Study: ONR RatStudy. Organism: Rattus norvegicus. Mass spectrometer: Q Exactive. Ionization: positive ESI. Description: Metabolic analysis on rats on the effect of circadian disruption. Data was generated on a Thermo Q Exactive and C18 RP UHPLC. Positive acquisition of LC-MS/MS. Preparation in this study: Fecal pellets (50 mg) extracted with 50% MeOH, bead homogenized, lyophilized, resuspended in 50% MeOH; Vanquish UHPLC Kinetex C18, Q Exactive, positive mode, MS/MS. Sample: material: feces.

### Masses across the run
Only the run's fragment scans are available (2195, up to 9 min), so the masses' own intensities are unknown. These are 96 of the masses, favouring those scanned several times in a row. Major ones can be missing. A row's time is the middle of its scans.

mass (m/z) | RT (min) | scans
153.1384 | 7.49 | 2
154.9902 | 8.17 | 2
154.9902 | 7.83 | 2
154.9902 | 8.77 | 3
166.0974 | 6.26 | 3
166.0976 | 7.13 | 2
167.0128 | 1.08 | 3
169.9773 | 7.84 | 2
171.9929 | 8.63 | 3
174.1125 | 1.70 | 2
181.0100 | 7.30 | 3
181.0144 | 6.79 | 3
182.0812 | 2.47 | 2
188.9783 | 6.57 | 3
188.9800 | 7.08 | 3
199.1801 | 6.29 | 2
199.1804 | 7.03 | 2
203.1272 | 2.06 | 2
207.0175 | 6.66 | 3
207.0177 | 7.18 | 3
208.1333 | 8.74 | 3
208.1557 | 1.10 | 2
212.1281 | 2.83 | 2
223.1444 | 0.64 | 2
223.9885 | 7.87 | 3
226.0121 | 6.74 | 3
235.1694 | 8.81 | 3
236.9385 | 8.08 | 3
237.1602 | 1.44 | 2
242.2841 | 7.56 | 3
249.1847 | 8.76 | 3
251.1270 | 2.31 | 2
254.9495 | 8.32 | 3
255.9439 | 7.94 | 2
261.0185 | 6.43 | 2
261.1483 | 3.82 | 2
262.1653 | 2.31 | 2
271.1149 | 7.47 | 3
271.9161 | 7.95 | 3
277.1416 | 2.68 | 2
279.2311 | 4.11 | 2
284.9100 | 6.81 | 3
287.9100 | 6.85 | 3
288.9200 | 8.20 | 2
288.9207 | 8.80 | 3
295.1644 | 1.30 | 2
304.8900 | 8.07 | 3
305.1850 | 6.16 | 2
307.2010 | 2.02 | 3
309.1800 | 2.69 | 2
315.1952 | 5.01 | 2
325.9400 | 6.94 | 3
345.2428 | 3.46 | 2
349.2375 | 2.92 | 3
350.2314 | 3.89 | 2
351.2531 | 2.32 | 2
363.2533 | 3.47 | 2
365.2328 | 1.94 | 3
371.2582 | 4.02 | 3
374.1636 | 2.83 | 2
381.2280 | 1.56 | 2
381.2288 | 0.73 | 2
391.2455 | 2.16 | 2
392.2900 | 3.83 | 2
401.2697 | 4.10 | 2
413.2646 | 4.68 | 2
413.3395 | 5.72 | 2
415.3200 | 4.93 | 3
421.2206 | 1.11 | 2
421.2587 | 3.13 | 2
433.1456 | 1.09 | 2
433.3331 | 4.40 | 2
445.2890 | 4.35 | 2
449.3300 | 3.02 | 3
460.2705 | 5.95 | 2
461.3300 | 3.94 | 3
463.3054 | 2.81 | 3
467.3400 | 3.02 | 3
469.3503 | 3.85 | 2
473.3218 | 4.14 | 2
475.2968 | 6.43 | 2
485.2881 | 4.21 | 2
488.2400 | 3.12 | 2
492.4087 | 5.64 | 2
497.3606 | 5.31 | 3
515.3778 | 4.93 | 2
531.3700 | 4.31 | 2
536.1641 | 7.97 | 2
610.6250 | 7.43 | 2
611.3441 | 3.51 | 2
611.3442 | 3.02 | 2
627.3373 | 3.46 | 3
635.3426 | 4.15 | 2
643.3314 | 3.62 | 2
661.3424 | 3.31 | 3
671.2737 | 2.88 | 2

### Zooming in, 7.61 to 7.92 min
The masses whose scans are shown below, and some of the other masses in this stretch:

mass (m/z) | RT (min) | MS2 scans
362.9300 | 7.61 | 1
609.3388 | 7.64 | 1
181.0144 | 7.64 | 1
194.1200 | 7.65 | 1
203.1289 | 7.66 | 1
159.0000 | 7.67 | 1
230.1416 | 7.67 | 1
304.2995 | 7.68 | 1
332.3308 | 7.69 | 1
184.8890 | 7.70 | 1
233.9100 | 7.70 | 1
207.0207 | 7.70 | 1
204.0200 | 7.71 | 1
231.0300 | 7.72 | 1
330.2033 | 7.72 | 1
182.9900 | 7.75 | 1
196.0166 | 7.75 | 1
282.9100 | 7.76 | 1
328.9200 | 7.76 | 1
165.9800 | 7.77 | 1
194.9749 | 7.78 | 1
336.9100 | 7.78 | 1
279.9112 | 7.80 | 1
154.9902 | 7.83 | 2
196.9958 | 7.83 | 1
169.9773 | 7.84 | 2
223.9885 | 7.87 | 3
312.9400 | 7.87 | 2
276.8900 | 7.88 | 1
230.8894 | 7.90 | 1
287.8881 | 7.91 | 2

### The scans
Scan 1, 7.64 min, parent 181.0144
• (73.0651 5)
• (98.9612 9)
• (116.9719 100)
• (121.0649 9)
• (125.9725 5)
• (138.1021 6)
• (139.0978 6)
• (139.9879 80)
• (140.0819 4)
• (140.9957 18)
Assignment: Reads as nickel adduct ion (NiC6H9N3+). Confidence 0.54.

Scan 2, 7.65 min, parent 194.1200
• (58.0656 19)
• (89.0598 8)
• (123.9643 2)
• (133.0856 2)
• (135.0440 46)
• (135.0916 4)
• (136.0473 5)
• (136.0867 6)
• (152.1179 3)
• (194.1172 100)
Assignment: Likely formula C11H15NO2 ([M+H]+, ion C11H16NO2+). Confidence 0.88.
Fragment ions:
- 58.0656: C3H8N+
- 135.0440: C8H7O2+ (C3H9N lost)
- 194.1172: precursor

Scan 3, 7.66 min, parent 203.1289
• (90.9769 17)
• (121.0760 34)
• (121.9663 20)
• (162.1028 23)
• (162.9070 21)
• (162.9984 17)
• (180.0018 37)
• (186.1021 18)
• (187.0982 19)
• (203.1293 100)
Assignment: Best ion formula, uncertain: C11H15N4+. This scan alone may not settle the call.

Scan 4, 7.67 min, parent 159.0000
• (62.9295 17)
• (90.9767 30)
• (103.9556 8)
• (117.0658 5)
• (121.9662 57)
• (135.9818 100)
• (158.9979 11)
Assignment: Reads as inorganic or metal-containing ion. Confidence 0.80.

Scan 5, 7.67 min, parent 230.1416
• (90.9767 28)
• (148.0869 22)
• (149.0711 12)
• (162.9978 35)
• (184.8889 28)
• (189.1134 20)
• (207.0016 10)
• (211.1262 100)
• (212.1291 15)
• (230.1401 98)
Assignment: Best ion formula, uncertain: C12H16N5+. This scan alone may not settle the call.

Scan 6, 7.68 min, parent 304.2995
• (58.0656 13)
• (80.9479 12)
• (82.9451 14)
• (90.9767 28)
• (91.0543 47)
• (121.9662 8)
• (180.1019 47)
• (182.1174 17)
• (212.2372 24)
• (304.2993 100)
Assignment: Composition C21H38N+; not identified further.

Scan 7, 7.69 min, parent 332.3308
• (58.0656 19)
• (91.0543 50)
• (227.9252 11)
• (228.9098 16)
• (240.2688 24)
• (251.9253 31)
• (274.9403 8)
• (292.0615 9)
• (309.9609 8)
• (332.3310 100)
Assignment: Tentatively Benzyl-dimethyl-tetradecylammonium, CCCCCCCCCCCCCC[N+](C)(C)Cc1ccccc1 or a related isomer (C23H42N, [M]+). Confidence 0.58. Class: Benzene and substituted derivatives.
Fragment ions:
- 58.0656: C3H8N+
- 91.0543: C7H7+
- 240.2688: C16H34N+ (C7H8 lost)
- 332.3310: precursor

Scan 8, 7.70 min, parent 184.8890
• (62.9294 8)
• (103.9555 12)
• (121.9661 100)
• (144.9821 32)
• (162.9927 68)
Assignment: Reads as inorganic or metal-containing ion. Confidence 0.80.

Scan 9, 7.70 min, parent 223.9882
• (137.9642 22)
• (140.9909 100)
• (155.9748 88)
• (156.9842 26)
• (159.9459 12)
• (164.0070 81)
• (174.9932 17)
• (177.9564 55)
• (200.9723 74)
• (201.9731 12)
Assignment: Reads as inorganic or metal-containing ion. Confidence 0.80.

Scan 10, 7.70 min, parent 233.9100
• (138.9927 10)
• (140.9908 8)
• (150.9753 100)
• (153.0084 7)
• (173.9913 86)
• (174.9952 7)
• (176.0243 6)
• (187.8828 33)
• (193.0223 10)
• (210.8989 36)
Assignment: Reads as inorganic or metal-containing ion. This scan alone may not settle the call. Confidence 0.78.

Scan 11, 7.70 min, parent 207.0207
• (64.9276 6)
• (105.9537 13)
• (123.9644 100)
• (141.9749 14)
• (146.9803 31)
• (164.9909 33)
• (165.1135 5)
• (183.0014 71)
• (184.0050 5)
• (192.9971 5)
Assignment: Reads as inorganic or metal-containing ion. This scan alone may not settle the call. Confidence 0.72.

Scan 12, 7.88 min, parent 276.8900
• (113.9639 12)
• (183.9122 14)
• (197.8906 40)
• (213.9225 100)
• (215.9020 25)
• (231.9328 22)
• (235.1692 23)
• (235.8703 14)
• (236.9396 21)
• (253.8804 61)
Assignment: Reads as inorganic or metal-containing ion. Confidence 0.80.

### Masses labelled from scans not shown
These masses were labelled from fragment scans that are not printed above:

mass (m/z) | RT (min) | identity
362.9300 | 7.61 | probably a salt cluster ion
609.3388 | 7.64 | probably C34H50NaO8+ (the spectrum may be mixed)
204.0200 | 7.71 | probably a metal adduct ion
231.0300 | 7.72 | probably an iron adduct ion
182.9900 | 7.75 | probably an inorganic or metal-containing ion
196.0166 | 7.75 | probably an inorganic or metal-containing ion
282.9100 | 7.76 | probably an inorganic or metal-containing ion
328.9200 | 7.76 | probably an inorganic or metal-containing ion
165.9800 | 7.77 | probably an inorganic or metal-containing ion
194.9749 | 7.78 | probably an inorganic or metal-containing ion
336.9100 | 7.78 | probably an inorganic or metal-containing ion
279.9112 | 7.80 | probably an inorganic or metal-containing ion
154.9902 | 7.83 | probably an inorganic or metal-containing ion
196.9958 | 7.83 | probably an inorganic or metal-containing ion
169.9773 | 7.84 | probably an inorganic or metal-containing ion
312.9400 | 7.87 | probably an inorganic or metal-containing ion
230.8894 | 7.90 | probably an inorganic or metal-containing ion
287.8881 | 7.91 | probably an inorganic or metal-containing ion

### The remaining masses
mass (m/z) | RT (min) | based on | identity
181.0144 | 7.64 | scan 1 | probably a nickel adduct ion
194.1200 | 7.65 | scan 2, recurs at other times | probably C11H15NO2 [M+H]+ (perhaps background, or a peak's tail)
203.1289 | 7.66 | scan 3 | tentatively C11H15N4+
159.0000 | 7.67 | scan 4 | probably an inorganic or metal-containing ion
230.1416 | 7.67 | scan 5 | tentatively C12H16N5+
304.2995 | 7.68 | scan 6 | probably C21H38N+
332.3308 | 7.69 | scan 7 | tentatively Benzyl-dimethyl-tetradecylammonium or an isomer, C23H42N [M]+, usually a lab contaminant
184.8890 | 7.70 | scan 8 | probably an inorganic or metal-containing ion
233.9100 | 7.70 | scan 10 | probably an inorganic or metal-containing ion
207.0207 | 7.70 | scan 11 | probably an inorganic or metal-containing ion
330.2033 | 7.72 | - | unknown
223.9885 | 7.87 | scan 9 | probably an inorganic or metal-containing ion
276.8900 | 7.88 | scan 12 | probably an inorganic or metal-containing ion